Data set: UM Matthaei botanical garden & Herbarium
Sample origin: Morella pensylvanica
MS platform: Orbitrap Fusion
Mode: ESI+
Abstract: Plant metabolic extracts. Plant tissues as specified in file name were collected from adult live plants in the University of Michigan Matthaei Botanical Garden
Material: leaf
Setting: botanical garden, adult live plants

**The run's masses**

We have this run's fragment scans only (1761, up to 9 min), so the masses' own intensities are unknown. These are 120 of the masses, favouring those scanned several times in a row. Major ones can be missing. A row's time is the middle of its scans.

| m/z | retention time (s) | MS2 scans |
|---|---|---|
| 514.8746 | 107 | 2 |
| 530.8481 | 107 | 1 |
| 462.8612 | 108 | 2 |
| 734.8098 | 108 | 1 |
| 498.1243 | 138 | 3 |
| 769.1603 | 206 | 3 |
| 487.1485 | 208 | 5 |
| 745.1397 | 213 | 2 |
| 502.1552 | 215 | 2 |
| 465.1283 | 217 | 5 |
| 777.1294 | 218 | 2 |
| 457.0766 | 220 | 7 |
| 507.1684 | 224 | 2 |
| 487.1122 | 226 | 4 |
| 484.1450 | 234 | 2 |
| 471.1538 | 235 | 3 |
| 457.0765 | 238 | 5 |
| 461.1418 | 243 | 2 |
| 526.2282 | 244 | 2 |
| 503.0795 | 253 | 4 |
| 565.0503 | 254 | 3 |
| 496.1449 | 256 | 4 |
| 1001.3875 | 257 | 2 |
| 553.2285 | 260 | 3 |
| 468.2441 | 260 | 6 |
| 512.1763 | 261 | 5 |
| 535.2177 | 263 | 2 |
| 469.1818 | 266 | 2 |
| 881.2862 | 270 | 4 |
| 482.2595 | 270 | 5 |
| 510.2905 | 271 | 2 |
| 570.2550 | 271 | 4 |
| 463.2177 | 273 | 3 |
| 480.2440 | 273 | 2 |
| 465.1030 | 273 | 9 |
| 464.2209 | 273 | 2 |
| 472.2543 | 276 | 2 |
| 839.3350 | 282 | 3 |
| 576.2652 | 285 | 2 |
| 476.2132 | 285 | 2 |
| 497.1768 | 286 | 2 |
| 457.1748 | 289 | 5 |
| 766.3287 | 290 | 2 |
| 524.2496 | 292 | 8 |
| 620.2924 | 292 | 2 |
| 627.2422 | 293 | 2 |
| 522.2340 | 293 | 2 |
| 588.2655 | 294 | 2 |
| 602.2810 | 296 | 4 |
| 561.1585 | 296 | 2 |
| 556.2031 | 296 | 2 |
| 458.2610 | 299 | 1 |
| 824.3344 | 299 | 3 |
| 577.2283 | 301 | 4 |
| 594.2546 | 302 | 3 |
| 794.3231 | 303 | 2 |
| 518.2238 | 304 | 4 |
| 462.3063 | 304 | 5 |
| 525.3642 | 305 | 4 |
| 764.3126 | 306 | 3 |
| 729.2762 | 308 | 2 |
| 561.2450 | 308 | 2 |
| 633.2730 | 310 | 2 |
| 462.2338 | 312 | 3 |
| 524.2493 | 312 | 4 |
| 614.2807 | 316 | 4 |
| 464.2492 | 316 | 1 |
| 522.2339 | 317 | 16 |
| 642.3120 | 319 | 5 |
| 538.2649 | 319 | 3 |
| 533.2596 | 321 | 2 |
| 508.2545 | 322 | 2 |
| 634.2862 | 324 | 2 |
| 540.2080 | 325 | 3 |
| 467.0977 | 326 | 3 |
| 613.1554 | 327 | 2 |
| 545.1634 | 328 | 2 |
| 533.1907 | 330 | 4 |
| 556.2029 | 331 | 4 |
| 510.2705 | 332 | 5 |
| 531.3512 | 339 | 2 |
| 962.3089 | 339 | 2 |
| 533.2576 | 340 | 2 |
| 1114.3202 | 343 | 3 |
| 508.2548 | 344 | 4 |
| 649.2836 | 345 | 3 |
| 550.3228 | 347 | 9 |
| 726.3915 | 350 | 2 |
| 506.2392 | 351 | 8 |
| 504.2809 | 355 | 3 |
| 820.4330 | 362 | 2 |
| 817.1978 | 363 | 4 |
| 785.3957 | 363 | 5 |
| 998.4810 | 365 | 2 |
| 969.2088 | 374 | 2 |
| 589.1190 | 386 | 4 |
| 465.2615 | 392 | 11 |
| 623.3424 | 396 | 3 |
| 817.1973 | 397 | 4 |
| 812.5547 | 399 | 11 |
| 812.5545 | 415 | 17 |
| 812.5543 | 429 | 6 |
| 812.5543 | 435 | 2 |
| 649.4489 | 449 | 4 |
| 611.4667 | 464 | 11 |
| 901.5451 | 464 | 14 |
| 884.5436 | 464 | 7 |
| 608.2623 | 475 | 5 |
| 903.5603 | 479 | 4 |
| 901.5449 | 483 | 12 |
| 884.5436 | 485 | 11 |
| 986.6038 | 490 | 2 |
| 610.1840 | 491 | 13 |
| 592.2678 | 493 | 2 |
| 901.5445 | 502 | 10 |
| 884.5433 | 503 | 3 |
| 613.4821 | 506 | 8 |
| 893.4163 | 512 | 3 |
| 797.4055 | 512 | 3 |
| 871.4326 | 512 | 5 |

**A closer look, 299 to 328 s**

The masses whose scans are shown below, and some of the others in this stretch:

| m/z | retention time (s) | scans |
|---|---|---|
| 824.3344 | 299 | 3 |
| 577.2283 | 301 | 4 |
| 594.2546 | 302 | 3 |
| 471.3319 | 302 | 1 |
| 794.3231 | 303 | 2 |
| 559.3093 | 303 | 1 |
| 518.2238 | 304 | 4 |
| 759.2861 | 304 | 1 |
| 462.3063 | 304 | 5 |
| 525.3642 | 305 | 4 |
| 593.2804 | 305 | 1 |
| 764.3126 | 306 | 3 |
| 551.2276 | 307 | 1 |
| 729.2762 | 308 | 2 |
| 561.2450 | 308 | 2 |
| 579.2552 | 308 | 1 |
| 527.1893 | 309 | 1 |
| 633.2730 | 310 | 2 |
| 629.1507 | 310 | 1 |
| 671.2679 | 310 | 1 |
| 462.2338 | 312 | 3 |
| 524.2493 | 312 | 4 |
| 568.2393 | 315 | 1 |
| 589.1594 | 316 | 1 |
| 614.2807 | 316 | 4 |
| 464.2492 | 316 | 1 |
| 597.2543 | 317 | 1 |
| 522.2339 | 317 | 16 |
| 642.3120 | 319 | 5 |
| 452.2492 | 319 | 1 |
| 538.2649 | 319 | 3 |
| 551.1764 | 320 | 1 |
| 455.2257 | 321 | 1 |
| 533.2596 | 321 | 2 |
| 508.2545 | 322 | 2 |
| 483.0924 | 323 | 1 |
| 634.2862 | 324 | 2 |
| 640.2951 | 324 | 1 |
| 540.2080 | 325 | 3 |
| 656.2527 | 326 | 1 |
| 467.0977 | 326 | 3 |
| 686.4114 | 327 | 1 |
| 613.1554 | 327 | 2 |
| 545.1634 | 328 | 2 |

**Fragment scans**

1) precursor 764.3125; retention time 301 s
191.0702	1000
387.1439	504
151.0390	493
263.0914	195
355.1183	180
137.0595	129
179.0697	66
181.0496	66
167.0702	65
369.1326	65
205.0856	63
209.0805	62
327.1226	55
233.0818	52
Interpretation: Tentatively COc1cc(C2OC(c3cc(OC)c(OC(CO)C(O)c4ccc(OC5OC(CO)C(O)C(O)C5O)c(OC)c4)c(OC)c3)C3COCC23)ccc1O or a related isomer (C37H46O16, [M+NH4]+). Likely class: Lignan glycosides.
Fragment ions:
137.0595: C8H9O2+
151.0390: C8H7O3+
167.0702: C9H11O3+
179.0697: C10H11O3+
181.0496: C9H9O4+
191.0702: C11H11O3+
205.0856: C12H13O3+
209.0805: C11H13O4+
233.0818: C13H13O4+
263.0914: C14H15O5+
327.1226: C19H19O5+
355.1183: C20H19O6+
369.1326: C21H21O6+
387.1439: C21H23O7+

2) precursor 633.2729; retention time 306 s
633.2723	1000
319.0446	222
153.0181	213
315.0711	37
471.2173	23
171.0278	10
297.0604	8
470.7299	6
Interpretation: Ion C27H46NaO15+, likely [M+Na]+ of C27H46O15; structure open. This ion alone may not settle the call.
Fragment ions:
153.0181: C7H5O4+
315.0711: C13H15O9+
319.0446: C15H11O8+
633.2723: C27H46NaO15+ (precursor)

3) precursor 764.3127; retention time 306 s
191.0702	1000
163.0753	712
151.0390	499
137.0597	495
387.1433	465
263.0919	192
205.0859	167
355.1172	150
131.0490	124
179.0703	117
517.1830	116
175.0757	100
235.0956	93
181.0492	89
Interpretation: Ion C37H50NO16+, likely [M+NH4]+ of C37H46O16; structure open. Likely class: Lignan glycosides.
Fragment ions:
131.0490: C9H7O+
137.0597: C8H9O2+
151.0390: C8H7O3+
163.0753: C10H11O2+
175.0757: C11H11O2+
179.0703: C10H11O3+
181.0492: C9H9O4+
191.0702: C11H11O3+
205.0859: C12H13O3+
235.0956: C13H15O4+
263.0919: C14H15O5+
355.1172: C20H19O6+
387.1433: C21H23O7+

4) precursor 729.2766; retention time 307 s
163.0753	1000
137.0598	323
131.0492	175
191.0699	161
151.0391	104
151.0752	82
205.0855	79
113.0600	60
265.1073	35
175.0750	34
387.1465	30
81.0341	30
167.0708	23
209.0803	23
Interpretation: Comes out with scan 1, and together they fit one molecule, C37H46O16, as [M+NH4]+ there and [M+H-H2O]+ here. The ion is then C37H45O15+.
Fragment ions:
113.0600: C6H9O2+
131.0492: C9H7O+
137.0598: C8H9O2+
151.0391: C8H7O3+
151.0752: C9H11O2+
163.0753: C10H11O2+
191.0699: C11H11O3+
205.0855: C12H13O3+

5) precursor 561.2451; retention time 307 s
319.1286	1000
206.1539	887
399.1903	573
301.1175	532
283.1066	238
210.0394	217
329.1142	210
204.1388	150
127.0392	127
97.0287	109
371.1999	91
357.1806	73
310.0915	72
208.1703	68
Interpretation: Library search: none. Tentative formulas, best first: C28H37N2O10+, score 0.12. Small ions: 127.0392 C6H7O3+, 97.0287 C5H5O2+.

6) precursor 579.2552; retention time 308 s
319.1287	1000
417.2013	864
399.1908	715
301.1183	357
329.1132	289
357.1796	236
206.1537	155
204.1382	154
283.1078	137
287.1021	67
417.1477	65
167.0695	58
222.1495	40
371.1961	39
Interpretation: Tentative composition C28H39N2O11+.
Fragment ions:
167.0695: C9H11O3+
204.1382: C13H18NO+
206.1537: C13H20NO+
222.1495: C13H20NO2+
283.1078: C16H15N2O3+
287.1021: C15H15N2O4+
301.1183: C16H17N2O4+
319.1287: C16H19N2O5+
329.1132: C17H17N2O5+
357.1796: C20H25N2O4+
399.1908: C22H27N2O5+
417.2013: C22H29N2O6+

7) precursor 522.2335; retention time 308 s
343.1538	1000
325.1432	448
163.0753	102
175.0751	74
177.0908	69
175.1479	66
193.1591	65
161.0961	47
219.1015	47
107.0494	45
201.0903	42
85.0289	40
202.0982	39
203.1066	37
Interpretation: Ion C26H36NO10+, likely [M+NH4]+ of C26H32O10; structure open.
Fragment ions:
85.0289: C4H5O2+
107.0494: C7H7O+
161.0961: C11H13O+
163.0753: C10H11O2+
175.0751: C11H11O2+
175.1479: C13H19+
177.0908: C11H13O2+
193.1591: C13H21O+
201.0903: C13H13O2+
219.1015: C13H15O3+
325.1432: C20H21O4+
343.1538: C20H23O5+

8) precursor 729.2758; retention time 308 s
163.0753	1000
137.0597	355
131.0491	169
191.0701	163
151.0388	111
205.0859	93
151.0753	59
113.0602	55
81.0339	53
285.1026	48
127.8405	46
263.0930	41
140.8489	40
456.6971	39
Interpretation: Elutes with scan 1, and the two masses fit one molecule, C37H46O16, as [M+NH4]+ there and [M+H-H2O]+ here. The ion is then C37H45O15+.
Fragment ions:
81.0339: C5H5O+
113.0602: C6H9O2+
131.0491: C9H7O+
137.0597: C8H9O2+
151.0388: C8H7O3+
151.0753: C9H11O2+
163.0753: C10H11O2+
191.0701: C11H11O3+
205.0859: C12H13O3+
263.0930: C14H15O5+

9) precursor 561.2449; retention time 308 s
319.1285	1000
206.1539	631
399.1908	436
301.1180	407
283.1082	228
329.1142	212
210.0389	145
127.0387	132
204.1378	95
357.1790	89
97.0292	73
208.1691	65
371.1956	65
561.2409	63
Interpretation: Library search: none. Tentative formulas, best first: C28H37N2O10+, score 0.11. Losses from the precursor: C6H10O5 to 399.1908. Small ions: 97.0292 C5H5O2+.

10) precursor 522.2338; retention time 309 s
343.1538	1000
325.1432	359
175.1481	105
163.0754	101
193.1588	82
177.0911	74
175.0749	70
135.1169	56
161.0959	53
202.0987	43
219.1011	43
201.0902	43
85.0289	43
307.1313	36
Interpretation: Ion C26H36NO10+, likely [M+NH4]+ of C26H32O10; structure open.
Fragment ions:
85.0289: C4H5O2+
135.1169: C10H15+
161.0959: C11H13O+
163.0754: C10H11O2+
175.0749: C11H11O2+
175.1481: C13H19+
177.0911: C11H13O2+
193.1588: C13H21O+
201.0902: C13H13O2+
219.1011: C13H15O3+
325.1432: C20H21O4+
343.1538: C20H23O5+

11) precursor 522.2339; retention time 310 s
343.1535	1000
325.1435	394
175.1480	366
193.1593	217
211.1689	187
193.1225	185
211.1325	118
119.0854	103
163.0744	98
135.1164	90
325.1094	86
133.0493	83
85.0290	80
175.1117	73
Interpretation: Tentative composition C26H36NO10+.
Fragment ions:
85.0290: C4H5O2+
119.0854: C9H11+
133.0493: C5H9O4+
135.1164: C10H15+
175.1117: C12H15O+
175.1480: C13H19+
193.1225: C12H17O2+
193.1593: C13H21O+
211.1325: C12H19O3+
211.1689: C13H23O2+
325.1435: C20H21O4+
343.1535: C20H23O5+
Possible structures for C26H32O10 [M+NH4]+ (probability):
COc1ccc(-c2cc3cc(CCCOC4OC(CO)C(O)C(O)C4O)cc(OC)c3o2)cc1OC 12%
something else 88%

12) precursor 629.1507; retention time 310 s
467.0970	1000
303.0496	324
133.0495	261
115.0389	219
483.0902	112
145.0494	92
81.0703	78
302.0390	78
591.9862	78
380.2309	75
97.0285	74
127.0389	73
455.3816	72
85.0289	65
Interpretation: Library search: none. Formula: undetermined. Losses from the precursor: C6H10O5 to 467.0970. Small ions: 115.0389 C5H7O3+, 97.0285 C5H5O2+, 85.0289 C4H5O2+, 81.0703 C6H9+.

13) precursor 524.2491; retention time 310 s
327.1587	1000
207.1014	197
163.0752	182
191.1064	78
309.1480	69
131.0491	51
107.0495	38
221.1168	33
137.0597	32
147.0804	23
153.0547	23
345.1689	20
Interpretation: Level 3: related to the [M+NH4]+ ion of Hirsutanonol5-O-glucoside, O=C(CCc1ccc(O)c(O)c1)CC(CCc1ccc(O)c(O)c1)OC1OC(CO)C(O)C(O)C1O, with +CH2 -O (-1.9793 Da). Likely C26H34O10, observed as [M+NH4]+. The formula is firmer than the structure.
Fragment ions:
131.0491: C9H7O+
137.0597: C8H9O2+
147.0804: C10H11O+
163.0752: C10H11O2+
191.1064: C12H15O2+
207.1014: C12H15O3+
327.1587: C20H23O4+
345.1689: C20H25O5+

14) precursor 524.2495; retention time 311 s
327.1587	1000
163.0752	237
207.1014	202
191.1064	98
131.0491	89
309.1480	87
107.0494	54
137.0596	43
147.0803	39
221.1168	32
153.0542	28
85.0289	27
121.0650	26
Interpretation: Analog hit: Hirsutanonol5-O-glucoside | O=C(CCc1ccc(O)c(O)c1)CC(CCc1ccc(O)c(O)c1)OC1OC(CO)C(O)C(O)C1O | [M+NH4]+ | delta -1.9793 | +CH2 -O. Formula C26H34O10, [M+NH4]+. Treat the relationship as a lead only.
Fragment ions:
85.0289: C4H5O2+
121.0650: C8H9O+
131.0491: C9H7O+
137.0596: C8H9O2+
147.0803: C10H11O+
163.0752: C10H11O2+
191.1064: C12H15O2+
207.1014: C12H15O3+
327.1587: C20H23O4+

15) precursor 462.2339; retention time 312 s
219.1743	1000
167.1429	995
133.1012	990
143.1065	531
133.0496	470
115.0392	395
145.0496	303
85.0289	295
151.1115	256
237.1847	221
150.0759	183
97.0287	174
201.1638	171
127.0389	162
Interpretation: Ion C21H36NO10+, likely [M+NH4]+ of C21H32O10; structure open.
Fragment ions:
85.0289: C4H5O2+
97.0287: C5H5O2+
115.0392: C5H7O3+
127.0389: C6H7O3+
133.0496: C5H9O4+
133.1012: C10H13+
143.1065: C8H15O2+
145.0496: C6H9O4+
150.0759: C5H12NO4+
151.1115: C10H15O+
167.1429: C11H19O+
201.1638: C15H21+
219.1743: C15H23O+
237.1847: C15H25O2+
Possible structures for C21H32O10 [M+NH4]+ (probability):
CC(C)c1ccc(COC2OC(COC3OCC(O)(CO)C3O)C(O)C(O)C2O)cc1 (in silico) 13%
CC(C)c1ccc(COC2OC(COC3OCC(O)C(O)C3O)C(O)C(O)C2O)cc1 9%
something else 78%

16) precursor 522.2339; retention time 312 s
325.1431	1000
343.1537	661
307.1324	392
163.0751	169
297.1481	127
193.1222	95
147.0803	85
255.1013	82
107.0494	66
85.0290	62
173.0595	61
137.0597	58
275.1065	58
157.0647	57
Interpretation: Ion C26H36NO10+, likely [M+NH4]+ of C26H32O10; structure open.
Fragment ions:
85.0290: C4H5O2+
107.0494: C7H7O+
137.0597: C8H9O2+
147.0803: C10H11O+
157.0647: C11H9O+
163.0751: C10H11O2+
173.0595: C11H9O2+
193.1222: C12H17O2+
255.1013: C16H15O3+
275.1065: C19H15O2+
297.1481: C19H21O3+
325.1431: C20H21O4+
343.1537: C20H23O5+

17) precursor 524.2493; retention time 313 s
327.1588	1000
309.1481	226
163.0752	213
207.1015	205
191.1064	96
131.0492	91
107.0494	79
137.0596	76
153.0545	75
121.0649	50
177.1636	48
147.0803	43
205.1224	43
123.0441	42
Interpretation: Ion C26H38NO10+, likely [M+NH4]+ of C26H34O10; structure open.
Fragment ions:
107.0494: C7H7O+
121.0649: C8H9O+
123.0441: C7H7O2+
131.0492: C9H7O+
137.0596: C8H9O2+
147.0803: C10H11O+
153.0545: C8H9O3+
163.0752: C10H11O2+
177.1636: C13H21+
191.1064: C12H15O2+
205.1224: C13H17O2+
207.1015: C12H15O3+
327.1588: C20H23O4+

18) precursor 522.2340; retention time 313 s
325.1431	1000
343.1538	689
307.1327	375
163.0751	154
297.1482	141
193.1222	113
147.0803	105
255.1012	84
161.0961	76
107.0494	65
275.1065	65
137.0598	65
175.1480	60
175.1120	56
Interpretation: Ion C26H36NO10+, likely [M+NH4]+ of C26H32O10; structure open.
Fragment ions:
107.0494: C7H7O+
137.0598: C8H9O2+
147.0803: C10H11O+
161.0961: C11H13O+
163.0751: C10H11O2+
175.1120: C12H15O+
175.1480: C13H19+
193.1222: C12H17O2+
255.1012: C16H15O3+
275.1065: C19H15O2+
297.1482: C19H21O3+
325.1431: C20H21O4+
343.1538: C20H23O5+

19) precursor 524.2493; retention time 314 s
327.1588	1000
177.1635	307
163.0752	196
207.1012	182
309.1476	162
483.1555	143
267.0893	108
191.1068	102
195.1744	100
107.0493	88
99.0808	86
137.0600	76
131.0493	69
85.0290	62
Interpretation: Ion C26H38NO10+, likely [M+NH4]+ of C26H34O10; structure open.
Fragment ions:
85.0290: C4H5O2+
99.0808: C6H11O+
107.0493: C7H7O+
131.0493: C9H7O+
137.0600: C8H9O2+
163.0752: C10H11O2+
177.1635: C13H21+
191.1068: C12H15O2+
195.1744: C13H23O+
207.1012: C12H15O3+
267.0893: C16H13NO3+•
327.1588: C20H23O4+

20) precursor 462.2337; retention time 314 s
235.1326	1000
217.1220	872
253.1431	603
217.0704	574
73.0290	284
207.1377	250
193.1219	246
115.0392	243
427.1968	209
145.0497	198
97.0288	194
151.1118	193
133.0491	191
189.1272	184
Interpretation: Ion C21H36NO10+, likely [M+NH4]+ of C21H32O10; structure open.
Fragment ions:
73.0290: C3H5O2+
97.0288: C5H5O2+
115.0392: C5H7O3+
133.0491: C5H9O4+
145.0497: C6H9O4+
151.1118: C10H15O+
189.1272: C13H17O+
193.1219: C12H17O2+
207.1377: C13H19O2+
217.0704: C9H13O6+
217.1220: C14H17O2+
235.1326: C14H19O3+
253.1431: C14H21O4+
427.1968: C21H31O9+ (H2O + NH3 lost)

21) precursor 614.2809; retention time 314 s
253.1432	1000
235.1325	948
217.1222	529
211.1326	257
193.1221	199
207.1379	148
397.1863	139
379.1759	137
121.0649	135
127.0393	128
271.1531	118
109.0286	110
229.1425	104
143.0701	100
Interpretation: Ion C29H44NO13+, likely [M+NH4]+ of C29H40O13; structure open.
Fragment ions:
109.0286: C6H5O2+
121.0649: C8H9O+
127.0393: C6H7O3+
143.0701: C7H11O3+
193.1221: C12H17O2+
207.1379: C13H19O2+
211.1326: C12H19O3+
217.1222: C14H17O2+
229.1425: C12H21O4+
235.1325: C14H19O3+
253.1432: C14H21O4+
271.1531: C14H23O5+
379.1759: C20H27O7+
397.1863: C20H29O8+

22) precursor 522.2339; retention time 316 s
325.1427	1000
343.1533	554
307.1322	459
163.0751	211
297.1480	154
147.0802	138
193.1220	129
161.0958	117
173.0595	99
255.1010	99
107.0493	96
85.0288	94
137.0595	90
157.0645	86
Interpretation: Ion C26H36NO10+, likely [M+NH4]+ of C26H32O10; structure open. Likely class: Lignan glycosides.
Fragment ions:
85.0288: C4H5O2+
107.0493: C7H7O+
137.0595: C8H9O2+
147.0802: C10H11O+
157.0645: C11H9O+
161.0958: C11H13O+
163.0751: C10H11O2+
173.0595: C11H9O2+
193.1220: C12H17O2+
255.1010: C16H15O3+
297.1480: C19H21O3+
325.1427: C20H21O4+
343.1533: C20H23O5+

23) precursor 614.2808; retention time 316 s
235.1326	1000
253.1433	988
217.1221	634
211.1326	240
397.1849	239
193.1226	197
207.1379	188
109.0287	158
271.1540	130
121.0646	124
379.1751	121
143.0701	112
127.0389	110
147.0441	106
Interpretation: Ion C29H44NO13+, likely [M+NH4]+ of C29H40O13; structure open.
Fragment ions:
109.0287: C6H5O2+
121.0646: C8H9O+
127.0389: C6H7O3+
143.0701: C7H11O3+
147.0441: C9H7O2+
193.1226: C12H17O2+
207.1379: C13H19O2+
211.1326: C12H19O3+
217.1221: C14H17O2+
235.1326: C14H19O3+
253.1433: C14H21O4+
271.1540: C14H23O5+
379.1751: C20H27O7+
397.1849: C20H29O8+

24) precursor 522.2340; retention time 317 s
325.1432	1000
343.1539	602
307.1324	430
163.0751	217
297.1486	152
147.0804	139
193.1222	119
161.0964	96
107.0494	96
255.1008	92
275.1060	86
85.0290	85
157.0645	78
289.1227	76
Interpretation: Ion C26H36NO10+, likely [M+NH4]+ of C26H32O10; structure open. Likely class: Lignan glycosides.
Fragment ions:
85.0290: C4H5O2+
107.0494: C7H7O+
147.0804: C10H11O+
157.0645: C11H9O+
161.0964: C11H13O+
163.0751: C10H11O2+
193.1222: C12H17O2+
255.1008: C16H15O3+
275.1060: C19H15O2+
297.1486: C19H21O3+
325.1432: C20H21O4+
343.1539: C20H23O5+

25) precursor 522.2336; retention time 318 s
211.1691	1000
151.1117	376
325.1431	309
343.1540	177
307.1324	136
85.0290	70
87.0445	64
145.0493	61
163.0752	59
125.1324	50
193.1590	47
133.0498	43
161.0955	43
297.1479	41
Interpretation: Ion C26H36NO10+, likely [M+NH4]+ of C26H32O10; structure open.
Fragment ions:
85.0290: C4H5O2+
87.0445: C4H7O2+
125.1324: C9H17+
133.0498: C5H9O4+
145.0493: C6H9O4+
151.1117: C10H15O+
161.0955: C11H13O+
163.0752: C10H11O2+
193.1590: C13H21O+
211.1691: C13H23O2+
297.1479: C19H21O3+
325.1431: C20H21O4+
343.1540: C20H23O5+

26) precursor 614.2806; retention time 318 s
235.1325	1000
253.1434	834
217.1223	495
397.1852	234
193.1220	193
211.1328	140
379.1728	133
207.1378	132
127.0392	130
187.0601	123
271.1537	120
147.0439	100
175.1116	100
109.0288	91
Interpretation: Ion C29H44NO13+, likely [M+NH4]+ of C29H40O13; structure open.
Fragment ions:
109.0288: C6H5O2+
127.0392: C6H7O3+
147.0439: C9H7O2+
175.1116: C12H15O+
187.0601: C8H11O5+
193.1220: C12H17O2+
207.1378: C13H19O2+
211.1328: C12H19O3+
217.1223: C14H17O2+
235.1325: C14H19O3+
253.1434: C14H21O4+
271.1537: C14H23O5+
397.1852: C20H29O8+

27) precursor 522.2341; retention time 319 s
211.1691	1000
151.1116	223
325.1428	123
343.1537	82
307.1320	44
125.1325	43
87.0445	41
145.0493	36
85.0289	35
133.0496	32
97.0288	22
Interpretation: Ion C26H36NO10+, likely [M+NH4]+ of C26H32O10; structure open.
Fragment ions:
87.0445: C4H7O2+
125.1325: C9H17+
151.1116: C10H15O+
211.1691: C13H23O2+
325.1428: C20H21O4+
343.1537: C20H23O5+

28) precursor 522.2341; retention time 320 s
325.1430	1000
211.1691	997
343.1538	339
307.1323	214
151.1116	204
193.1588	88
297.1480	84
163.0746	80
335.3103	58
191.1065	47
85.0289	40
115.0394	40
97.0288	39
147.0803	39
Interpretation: Ion C26H36NO10+, likely [M+NH4]+ of C26H32O10; structure open.
Fragment ions:
151.1116: C10H15O+
163.0746: C10H11O2+
191.1065: C12H15O2+
193.1588: C13H21O+
211.1691: C13H23O2+
297.1480: C19H21O3+
325.1430: C20H21O4+
343.1538: C20H23O5+

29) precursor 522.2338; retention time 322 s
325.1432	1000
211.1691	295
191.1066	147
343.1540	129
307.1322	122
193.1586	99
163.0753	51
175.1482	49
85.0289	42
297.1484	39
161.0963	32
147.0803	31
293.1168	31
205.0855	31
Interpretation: Ion C26H36NO10+, likely [M+NH4]+ of C26H32O10; structure open.
Fragment ions:
85.0289: C4H5O2+
163.0753: C10H11O2+
175.1482: C13H19+
191.1066: C12H15O2+
193.1586: C13H21O+
211.1691: C13H23O2+
325.1432: C20H21O4+
343.1540: C20H23O5+

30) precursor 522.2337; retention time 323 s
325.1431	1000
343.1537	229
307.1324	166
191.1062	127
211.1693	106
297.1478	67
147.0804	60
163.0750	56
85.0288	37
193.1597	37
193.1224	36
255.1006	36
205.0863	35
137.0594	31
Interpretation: Ion C26H36NO10+, likely [M+NH4]+ of C26H32O10; structure open.
Fragment ions:
147.0804: C10H11O+
163.0750: C10H11O2+
191.1062: C12H15O2+
211.1693: C13H23O2+
297.1478: C19H21O3+
325.1431: C20H21O4+
343.1537: C20H23O5+

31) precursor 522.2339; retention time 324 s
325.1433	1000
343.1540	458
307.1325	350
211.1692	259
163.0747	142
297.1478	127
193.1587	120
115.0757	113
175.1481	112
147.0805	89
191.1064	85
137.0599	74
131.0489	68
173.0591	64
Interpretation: Ion C26H36NO10+, likely [M+NH4]+ of C26H32O10; structure open.
Fragment ions:
115.0757: C6H11O2+
131.0489: C9H7O+
137.0599: C8H9O2+
147.0805: C10H11O+
163.0747: C10H11O2+
173.0591: C11H9O2+
175.1481: C13H19+
191.1064: C12H15O2+
193.1587: C13H21O+
211.1692: C13H23O2+
297.1478: C19H21O3+
325.1433: C20H21O4+
343.1540: C20H23O5+

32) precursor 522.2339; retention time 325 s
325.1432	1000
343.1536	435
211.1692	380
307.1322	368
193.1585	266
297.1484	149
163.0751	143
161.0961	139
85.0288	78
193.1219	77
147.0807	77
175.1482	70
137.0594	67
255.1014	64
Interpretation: Ion C26H36NO10+, likely [M+NH4]+ of C26H32O10; structure open.
Fragment ions:
85.0288: C4H5O2+
137.0594: C8H9O2+
147.0807: C10H11O+
161.0961: C11H13O+
163.0751: C10H11O2+
175.1482: C13H19+
193.1219: C12H17O2+
193.1585: C13H21O+
211.1692: C13H23O2+
255.1014: C16H15O3+
297.1484: C19H21O3+
325.1432: C20H21O4+
343.1536: C20H23O5+

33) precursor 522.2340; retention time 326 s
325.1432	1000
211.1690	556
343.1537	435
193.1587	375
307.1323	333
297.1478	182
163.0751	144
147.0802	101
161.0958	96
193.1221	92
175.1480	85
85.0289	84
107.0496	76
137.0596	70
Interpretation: Ion C26H36NO10+, likely [M+NH4]+ of C26H32O10; structure open.
Fragment ions:
85.0289: C4H5O2+
107.0496: C7H7O+
137.0596: C8H9O2+
147.0802: C10H11O+
161.0958: C11H13O+
163.0751: C10H11O2+
175.1480: C13H19+
193.1221: C12H17O2+
193.1587: C13H21O+
211.1690: C13H23O2+
297.1478: C19H21O3+
325.1432: C20H21O4+
343.1537: C20H23O5+

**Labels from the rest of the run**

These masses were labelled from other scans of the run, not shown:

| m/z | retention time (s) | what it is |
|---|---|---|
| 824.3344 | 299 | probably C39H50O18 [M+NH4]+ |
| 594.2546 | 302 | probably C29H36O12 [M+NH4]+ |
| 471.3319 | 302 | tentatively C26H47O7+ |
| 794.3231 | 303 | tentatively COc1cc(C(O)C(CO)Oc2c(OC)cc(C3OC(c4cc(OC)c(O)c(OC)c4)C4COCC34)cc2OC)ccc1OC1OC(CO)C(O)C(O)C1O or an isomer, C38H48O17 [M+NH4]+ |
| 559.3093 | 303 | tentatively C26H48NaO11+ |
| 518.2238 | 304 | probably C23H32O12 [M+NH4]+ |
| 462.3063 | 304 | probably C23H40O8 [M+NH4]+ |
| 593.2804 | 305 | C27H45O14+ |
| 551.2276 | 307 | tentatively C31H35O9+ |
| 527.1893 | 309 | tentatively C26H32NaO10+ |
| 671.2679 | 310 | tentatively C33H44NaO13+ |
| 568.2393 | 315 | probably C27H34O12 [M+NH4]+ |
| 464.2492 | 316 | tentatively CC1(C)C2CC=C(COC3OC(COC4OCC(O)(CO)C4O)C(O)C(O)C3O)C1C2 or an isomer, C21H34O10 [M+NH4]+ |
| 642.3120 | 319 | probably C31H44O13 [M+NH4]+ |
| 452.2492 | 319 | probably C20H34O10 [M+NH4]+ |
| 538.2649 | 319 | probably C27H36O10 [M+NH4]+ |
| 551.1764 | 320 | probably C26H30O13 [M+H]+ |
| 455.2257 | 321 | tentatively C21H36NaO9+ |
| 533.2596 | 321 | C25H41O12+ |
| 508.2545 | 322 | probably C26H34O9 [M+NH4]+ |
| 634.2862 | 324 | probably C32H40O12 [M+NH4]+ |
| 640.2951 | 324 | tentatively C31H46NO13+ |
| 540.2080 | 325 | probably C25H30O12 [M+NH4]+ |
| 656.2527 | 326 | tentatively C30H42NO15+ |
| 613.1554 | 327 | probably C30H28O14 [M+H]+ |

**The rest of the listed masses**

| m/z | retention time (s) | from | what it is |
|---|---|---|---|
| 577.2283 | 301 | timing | probably [M+H]+ of the molecule that gives 594.2546 (C29H36O12) |
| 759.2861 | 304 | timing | probably [M+H-H2O]+ of the molecule that gives 794.3231 (C38H48O17) |
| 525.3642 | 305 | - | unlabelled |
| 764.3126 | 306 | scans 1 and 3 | tentatively COc1cc(C2OC(c3cc(OC)c(OC(CO)C(O)c4ccc(OC5OC(CO)C(O)C(O)C5O)c(OC)c4)c(OC)c3)C3COCC23)ccc1O or an isomer, C37H46O16 [M+NH4]+ |
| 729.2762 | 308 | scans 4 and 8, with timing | probably [M+H-H2O]+ of the molecule that gives 764.3126 (C37H46O16) |
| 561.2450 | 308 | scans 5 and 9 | unlabelled |
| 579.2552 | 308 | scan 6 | tentatively C28H39N2O11+ |
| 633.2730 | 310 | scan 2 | probably C27H46O15 [M+Na]+ |
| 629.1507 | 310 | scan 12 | unlabelled |
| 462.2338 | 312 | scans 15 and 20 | probably C21H32O10 [M+NH4]+ |
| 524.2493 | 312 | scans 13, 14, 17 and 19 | probably C26H34O10 [M+NH4]+ |
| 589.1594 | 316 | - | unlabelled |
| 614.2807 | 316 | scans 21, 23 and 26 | probably C29H40O13 [M+NH4]+ |
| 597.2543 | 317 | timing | probably [M+H]+ of the molecule that gives 614.2807 (C29H40O13) |
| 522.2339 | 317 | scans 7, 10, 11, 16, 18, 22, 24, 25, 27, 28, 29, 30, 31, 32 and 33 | probably C26H32O10 [M+NH4]+ |
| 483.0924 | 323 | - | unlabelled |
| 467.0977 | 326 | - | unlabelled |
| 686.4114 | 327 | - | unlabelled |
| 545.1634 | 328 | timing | probably [M+Na]+ of the molecule that gives 540.2080 (C25H30O12) |

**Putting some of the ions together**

- At 302 s, 2 masses probably come from one molecule, C29H36O12: 594.2546 [M+NH4]+ and 577.2283 [M+H]+.
- At 303 s, 2 masses probably come from one molecule, tentatively COc1cc(C(O)C(CO)Oc2c(OC)cc(C3OC(c4cc(OC)c(O)c(OC)c4)C4COCC34)cc2OC)ccc1OC1OC(CO)C(O)C(O)C1O or an isomer (C38H48O17): 794.3231 [M+NH4]+ and 759.2861 [M+H-H2O]+.
- At 306 s, 2 masses probably come from one molecule, tentatively COc1cc(C2OC(c3cc(OC)c(OC(CO)C(O)c4ccc(OC5OC(CO)C(O)C(O)C5O)c(OC)c4)c(OC)c3)C3COCC23)ccc1O or an isomer (C37H46O16): 764.3126 [M+NH4]+ and 729.2762 [M+H-H2O]+.
- At 316 s, 2 masses probably come from one molecule, C29H40O13: 614.2807 [M+NH4]+ and 597.2543 [M+H]+.
- At 325 s, 2 masses probably come from one molecule, C25H30O12: 540.2080 [M+NH4]+ and 545.1634 [M+Na]+.